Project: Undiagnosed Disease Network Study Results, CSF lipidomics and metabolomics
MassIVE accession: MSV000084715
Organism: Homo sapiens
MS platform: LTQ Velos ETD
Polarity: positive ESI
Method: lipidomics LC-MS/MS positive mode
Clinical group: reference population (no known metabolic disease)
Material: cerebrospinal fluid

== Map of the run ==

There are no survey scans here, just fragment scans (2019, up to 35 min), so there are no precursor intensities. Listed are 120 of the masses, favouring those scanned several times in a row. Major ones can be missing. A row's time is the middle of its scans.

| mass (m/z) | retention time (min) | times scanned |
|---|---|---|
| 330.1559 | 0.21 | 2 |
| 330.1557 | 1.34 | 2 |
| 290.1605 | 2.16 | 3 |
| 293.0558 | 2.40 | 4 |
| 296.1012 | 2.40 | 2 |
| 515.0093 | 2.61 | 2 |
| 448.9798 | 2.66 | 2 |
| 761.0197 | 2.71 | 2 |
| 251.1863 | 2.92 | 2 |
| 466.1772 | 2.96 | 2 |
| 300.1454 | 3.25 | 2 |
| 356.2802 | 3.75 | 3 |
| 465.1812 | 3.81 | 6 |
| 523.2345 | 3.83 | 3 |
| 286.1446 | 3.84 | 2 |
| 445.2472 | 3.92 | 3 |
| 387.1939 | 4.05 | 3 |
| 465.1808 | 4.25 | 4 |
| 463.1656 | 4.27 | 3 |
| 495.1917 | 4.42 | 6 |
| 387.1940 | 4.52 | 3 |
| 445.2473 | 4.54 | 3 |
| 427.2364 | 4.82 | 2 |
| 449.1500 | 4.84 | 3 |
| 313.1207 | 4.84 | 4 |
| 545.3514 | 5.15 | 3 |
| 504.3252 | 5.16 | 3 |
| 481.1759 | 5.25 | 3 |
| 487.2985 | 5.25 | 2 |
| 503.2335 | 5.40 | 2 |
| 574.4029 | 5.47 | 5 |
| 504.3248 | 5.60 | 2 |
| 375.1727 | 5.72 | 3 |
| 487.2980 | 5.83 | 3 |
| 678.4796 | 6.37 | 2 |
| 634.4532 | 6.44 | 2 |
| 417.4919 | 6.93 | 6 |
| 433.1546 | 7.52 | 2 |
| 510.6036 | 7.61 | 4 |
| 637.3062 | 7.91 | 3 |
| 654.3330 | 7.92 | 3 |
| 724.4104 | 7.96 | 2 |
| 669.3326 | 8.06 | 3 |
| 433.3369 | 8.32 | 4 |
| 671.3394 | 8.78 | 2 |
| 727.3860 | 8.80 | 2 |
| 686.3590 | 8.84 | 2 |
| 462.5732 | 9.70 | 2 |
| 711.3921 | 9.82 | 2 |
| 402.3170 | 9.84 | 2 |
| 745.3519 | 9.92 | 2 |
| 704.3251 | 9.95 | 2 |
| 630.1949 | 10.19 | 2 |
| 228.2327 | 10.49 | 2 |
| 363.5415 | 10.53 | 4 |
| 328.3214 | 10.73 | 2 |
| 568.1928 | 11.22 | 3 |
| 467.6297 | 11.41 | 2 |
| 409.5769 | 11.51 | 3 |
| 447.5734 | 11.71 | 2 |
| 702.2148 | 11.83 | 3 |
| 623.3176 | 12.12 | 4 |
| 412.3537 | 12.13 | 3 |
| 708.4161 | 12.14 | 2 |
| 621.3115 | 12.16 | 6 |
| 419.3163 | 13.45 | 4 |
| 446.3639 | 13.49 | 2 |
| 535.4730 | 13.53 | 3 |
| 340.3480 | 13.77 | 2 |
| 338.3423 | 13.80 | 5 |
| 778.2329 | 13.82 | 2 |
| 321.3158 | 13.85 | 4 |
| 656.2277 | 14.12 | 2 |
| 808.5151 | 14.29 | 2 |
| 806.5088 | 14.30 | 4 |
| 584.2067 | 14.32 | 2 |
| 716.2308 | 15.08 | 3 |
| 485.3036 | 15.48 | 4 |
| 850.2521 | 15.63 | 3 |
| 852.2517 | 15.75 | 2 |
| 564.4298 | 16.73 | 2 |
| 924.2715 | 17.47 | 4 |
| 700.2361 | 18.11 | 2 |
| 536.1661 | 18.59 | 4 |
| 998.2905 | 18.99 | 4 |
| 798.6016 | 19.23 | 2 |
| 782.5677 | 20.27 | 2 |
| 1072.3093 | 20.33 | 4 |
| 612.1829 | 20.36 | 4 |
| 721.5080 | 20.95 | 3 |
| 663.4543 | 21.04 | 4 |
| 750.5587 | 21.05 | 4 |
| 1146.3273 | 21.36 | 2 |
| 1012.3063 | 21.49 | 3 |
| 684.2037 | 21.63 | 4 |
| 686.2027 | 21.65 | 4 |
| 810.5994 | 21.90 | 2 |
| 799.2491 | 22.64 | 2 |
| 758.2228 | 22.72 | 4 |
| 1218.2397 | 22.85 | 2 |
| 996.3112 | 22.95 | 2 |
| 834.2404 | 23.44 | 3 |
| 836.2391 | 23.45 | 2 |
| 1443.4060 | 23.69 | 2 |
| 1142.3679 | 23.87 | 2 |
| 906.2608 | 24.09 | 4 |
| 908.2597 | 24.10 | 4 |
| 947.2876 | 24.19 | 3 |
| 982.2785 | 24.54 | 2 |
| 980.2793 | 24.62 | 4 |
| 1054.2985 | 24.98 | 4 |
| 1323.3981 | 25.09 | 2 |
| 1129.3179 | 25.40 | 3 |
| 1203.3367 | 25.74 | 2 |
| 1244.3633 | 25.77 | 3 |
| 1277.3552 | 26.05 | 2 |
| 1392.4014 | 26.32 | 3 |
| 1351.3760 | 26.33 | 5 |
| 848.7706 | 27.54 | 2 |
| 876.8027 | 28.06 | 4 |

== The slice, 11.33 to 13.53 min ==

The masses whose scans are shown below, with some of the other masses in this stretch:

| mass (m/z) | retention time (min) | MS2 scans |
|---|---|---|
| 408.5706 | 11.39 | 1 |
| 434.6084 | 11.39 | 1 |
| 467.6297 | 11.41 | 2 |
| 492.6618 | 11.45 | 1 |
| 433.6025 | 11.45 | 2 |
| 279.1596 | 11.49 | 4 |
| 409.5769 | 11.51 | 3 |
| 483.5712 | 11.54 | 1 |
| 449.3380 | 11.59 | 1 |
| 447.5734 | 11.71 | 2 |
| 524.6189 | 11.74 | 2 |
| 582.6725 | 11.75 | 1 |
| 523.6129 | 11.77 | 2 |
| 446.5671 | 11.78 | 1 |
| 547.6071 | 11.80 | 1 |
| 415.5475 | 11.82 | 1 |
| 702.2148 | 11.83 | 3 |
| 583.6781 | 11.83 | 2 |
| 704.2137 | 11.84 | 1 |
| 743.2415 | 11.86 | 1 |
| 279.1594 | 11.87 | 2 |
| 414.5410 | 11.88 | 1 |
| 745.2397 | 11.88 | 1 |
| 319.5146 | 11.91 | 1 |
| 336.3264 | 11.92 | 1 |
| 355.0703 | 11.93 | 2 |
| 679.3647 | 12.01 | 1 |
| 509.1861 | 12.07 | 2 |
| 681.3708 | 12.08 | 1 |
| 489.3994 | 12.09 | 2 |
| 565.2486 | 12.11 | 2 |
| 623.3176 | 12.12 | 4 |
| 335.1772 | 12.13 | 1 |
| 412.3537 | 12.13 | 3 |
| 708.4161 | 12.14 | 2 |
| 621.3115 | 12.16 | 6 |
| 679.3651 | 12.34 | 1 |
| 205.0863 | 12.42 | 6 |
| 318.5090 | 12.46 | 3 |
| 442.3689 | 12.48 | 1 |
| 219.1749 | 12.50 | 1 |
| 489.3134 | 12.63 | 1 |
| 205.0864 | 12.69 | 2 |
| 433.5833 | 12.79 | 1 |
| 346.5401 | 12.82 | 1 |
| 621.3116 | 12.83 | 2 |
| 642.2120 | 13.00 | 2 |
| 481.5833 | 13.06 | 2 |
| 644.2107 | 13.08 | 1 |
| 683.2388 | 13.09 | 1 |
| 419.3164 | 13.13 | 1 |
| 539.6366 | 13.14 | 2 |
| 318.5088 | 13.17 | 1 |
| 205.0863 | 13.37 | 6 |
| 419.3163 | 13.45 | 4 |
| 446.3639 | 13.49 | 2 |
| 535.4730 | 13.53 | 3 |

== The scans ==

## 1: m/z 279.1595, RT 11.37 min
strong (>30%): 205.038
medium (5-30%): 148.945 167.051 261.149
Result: The ion is C16H23O4+. This scan alone may not settle the call. Much of the strong signal is not assigned to this ion.

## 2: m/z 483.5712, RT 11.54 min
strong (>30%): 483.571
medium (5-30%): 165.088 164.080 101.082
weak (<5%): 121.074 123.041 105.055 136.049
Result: Low-mass fragments fit 105.055 C4H9O3+, 101.082 C3H9N4+.

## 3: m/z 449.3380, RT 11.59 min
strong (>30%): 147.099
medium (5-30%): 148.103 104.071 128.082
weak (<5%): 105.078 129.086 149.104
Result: Best ion formula, uncertain: C26H45N2O4+. This scan alone may not settle the call. Much of the strong signal is not assigned to this ion.

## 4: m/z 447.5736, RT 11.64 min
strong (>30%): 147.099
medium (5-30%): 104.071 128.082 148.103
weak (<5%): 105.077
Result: Low-mass fragments fit 128.082 C5H10N3O+, 104.071 C4H10NO2+.

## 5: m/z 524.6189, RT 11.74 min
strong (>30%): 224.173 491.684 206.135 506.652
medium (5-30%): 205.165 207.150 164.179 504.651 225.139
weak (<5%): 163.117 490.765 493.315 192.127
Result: Likely inorganic or metal-containing ion. This scan alone may not settle the call.

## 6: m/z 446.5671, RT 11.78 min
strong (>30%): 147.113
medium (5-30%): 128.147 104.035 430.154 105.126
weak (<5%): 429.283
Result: Low-mass fragments fit 147.113 C6H15N2O2+, 104.035 C3H6NO3+.

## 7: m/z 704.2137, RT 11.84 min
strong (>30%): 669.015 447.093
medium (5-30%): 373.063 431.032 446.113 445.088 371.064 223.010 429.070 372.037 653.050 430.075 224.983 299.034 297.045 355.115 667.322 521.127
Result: Likely siloxane background ion. This scan alone may not settle the call.

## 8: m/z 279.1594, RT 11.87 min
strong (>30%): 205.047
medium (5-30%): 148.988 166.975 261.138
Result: The ion is C16H23O4+. This scan alone may not settle the call. Much of the strong signal is not assigned to this ion.

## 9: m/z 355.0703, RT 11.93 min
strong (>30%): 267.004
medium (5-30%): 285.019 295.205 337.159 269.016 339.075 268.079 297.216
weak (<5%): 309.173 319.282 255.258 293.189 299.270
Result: Likely siloxane background ion. This scan alone may not settle the call.

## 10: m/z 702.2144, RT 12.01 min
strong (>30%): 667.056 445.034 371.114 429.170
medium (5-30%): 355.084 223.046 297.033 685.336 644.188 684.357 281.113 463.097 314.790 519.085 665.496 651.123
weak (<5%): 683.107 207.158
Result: Likely siloxane background ion. This scan alone may not settle the call.

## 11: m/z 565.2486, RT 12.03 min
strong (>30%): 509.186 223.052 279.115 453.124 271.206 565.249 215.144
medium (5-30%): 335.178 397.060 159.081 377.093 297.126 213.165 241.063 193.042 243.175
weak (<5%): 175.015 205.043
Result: Best ion formula, uncertain: C29H43O7P2+.
Peak formulas, by exact mass:
- 565.249 C29H43O7P2+ precursor
- 509.186 C25H35O7P2+ loss of C4H8
- 453.124 C21H27O7P2+
- 397.060 C17H19O7P2+
- 377.093 C15H23O7P2+
- 335.178 C19H28O3P+
- 297.126 C15H22O4P+
- 279.115 C15H20O3P+
- 271.206 C19H27O+
- 243.175 C17H23O+
- 241.063 C11H14O4P+
- 223.052 C11H12O3P+
- 215.144 C15H19O+
- 213.165 C16H21+
- 159.081 C11H11O+

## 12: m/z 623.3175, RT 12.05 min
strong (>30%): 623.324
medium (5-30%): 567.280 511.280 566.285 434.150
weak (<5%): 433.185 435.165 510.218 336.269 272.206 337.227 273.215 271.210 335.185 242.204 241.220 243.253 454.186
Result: Best ion formula, uncertain: C33H51O7P2+. What was isolated is the M+2 isotope of that ion.

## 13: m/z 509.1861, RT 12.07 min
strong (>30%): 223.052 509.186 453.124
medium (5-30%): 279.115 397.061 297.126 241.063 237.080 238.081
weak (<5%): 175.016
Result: Likely metal adduct ion.

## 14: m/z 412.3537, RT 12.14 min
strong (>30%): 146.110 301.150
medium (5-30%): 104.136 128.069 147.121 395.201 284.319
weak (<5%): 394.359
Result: C23H46N3O3+; most likely C23H45N3O3 as [M+H]+. No structure assigned. This scan alone may not settle the call.
Peak formulas, by exact mass:
- 146.110 C11H14+•
Structure candidates for C23H45N3O3 [M+H]+, most likely first:
- 0.11 CCCCCCCCCCCCCCCCCC(=O)NC(=N)N(C)CC(=O)OC (in silico)
- 0.03 CCCCCCCCCCCCCCCCCC(=O)N(CCCC(=O)O)C(=N)N (in silico)
- 0.86 something else

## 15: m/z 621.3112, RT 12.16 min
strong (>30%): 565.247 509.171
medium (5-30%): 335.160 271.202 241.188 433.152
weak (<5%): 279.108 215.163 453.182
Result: The ion is C33H51O7P2+. This scan alone may not settle the call.

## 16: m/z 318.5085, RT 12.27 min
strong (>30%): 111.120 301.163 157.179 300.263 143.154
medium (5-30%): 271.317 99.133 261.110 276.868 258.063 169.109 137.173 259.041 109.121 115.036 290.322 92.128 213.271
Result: Unassigned.

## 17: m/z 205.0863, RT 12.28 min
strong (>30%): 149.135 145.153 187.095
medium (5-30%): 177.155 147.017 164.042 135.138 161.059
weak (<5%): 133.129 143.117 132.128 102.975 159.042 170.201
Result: Best ion formula, uncertain: C12H13O3+. This scan alone may not settle the call. Much of the strong signal is not assigned to this ion.

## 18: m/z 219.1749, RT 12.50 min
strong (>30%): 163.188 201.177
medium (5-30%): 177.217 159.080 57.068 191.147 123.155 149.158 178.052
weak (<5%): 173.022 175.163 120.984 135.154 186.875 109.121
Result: The ion is C15H23O+. This scan alone may not settle the call. Much of the strong signal is not assigned to this ion.

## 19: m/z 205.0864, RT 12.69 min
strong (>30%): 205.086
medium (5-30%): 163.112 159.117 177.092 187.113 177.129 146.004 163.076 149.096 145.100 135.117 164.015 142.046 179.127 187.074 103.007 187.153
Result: Best ion formula, uncertain: C12H13O3+. This scan alone may not settle the call.

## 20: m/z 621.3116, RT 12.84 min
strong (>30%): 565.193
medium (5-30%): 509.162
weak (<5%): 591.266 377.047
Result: The ion is C33H51O7P2+. This scan alone may not settle the call. Much of the strong signal is not assigned to this ion.

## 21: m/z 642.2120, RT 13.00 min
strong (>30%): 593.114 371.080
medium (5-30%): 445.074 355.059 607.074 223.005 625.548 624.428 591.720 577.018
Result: Likely siloxane background ion. This scan alone may not settle the call.

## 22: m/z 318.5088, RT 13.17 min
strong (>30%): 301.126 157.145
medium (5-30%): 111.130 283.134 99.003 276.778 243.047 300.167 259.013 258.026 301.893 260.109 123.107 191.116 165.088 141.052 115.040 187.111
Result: Low-mass fragments fit 115.040 C5H7O3+.

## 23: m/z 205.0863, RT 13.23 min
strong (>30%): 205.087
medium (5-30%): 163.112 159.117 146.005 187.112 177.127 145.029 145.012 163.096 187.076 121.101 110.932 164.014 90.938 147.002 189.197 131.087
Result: Best ion formula, uncertain: C12H13O3+. This scan alone may not settle the call.

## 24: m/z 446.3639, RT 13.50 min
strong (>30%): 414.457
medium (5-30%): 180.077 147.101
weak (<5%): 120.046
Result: The ion is C28H48NO3+. This scan alone may not settle the call. Much of the strong signal is not assigned to this ion.

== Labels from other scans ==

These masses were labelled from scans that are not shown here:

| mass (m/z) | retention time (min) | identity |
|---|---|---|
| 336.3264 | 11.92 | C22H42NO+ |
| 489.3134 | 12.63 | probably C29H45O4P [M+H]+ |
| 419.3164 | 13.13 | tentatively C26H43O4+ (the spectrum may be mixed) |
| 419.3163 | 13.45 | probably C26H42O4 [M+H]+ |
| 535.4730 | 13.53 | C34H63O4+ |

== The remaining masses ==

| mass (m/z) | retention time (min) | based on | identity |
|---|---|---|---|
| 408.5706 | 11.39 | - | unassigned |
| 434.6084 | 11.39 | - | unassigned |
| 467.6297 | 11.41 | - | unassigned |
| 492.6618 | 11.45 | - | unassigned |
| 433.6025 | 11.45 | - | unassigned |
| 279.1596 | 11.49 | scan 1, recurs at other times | probably C16H23O4+ (the spectrum may be mixed) (perhaps background, or a peak's tail) |
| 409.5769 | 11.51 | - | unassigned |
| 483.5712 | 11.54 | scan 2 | unassigned |
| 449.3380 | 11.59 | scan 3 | tentatively C26H45N2O4+ (the spectrum may be mixed) |
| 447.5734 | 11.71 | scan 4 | unassigned |
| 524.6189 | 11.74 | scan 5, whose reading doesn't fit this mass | unassigned |
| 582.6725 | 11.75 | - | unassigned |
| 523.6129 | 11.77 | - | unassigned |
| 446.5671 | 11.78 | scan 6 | unassigned |
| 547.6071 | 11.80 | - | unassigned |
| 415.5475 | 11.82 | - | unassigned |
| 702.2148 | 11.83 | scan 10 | probably a siloxane background ion |
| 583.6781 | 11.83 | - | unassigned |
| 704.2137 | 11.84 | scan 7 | probably a siloxane background ion |
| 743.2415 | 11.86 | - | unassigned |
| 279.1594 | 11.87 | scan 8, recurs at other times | probably C16H23O4+ (the spectrum may be mixed) (perhaps background, or a peak's tail) |
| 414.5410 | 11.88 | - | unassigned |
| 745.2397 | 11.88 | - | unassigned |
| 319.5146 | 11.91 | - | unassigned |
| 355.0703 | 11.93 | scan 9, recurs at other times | probably a siloxane background ion (perhaps background, or a peak's tail) |
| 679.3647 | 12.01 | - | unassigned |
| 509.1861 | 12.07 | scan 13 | probably a metal adduct ion |
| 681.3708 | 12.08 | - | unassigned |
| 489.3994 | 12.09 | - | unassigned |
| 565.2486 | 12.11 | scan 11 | tentatively C29H43O7P2+ |
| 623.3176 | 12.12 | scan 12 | perhaps an isotope peak of C33H51O7P2+ |
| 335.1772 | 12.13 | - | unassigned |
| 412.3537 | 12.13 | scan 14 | probably C23H45N3O3 [M+H]+ |
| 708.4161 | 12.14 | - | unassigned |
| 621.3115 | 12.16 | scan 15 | probably C33H51O7P2+ |
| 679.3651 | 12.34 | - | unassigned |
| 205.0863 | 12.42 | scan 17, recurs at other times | tentatively C12H13O3+ (the spectrum may be mixed) (perhaps background, or a peak's tail) |
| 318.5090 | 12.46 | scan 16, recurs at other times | unassigned (perhaps background, or a peak's tail) |
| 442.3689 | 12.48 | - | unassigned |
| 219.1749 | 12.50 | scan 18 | probably C15H23O+ (the spectrum may be mixed) |
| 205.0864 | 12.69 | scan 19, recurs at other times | tentatively C12H13O3+ (perhaps background, or a peak's tail) |
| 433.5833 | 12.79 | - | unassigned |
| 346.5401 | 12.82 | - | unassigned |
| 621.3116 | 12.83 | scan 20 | probably C33H51O7P2+ (the spectrum may be mixed) |
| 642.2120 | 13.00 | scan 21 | probably a siloxane background ion |
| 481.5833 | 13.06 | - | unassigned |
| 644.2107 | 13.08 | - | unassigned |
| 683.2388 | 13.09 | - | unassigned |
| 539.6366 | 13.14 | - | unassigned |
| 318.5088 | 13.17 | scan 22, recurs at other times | unassigned (perhaps background, or a peak's tail) |
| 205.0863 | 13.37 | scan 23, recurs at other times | tentatively C12H13O3+ (perhaps background, or a peak's tail) |
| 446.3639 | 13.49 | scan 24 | probably C28H48NO3+ (the spectrum may be mixed) |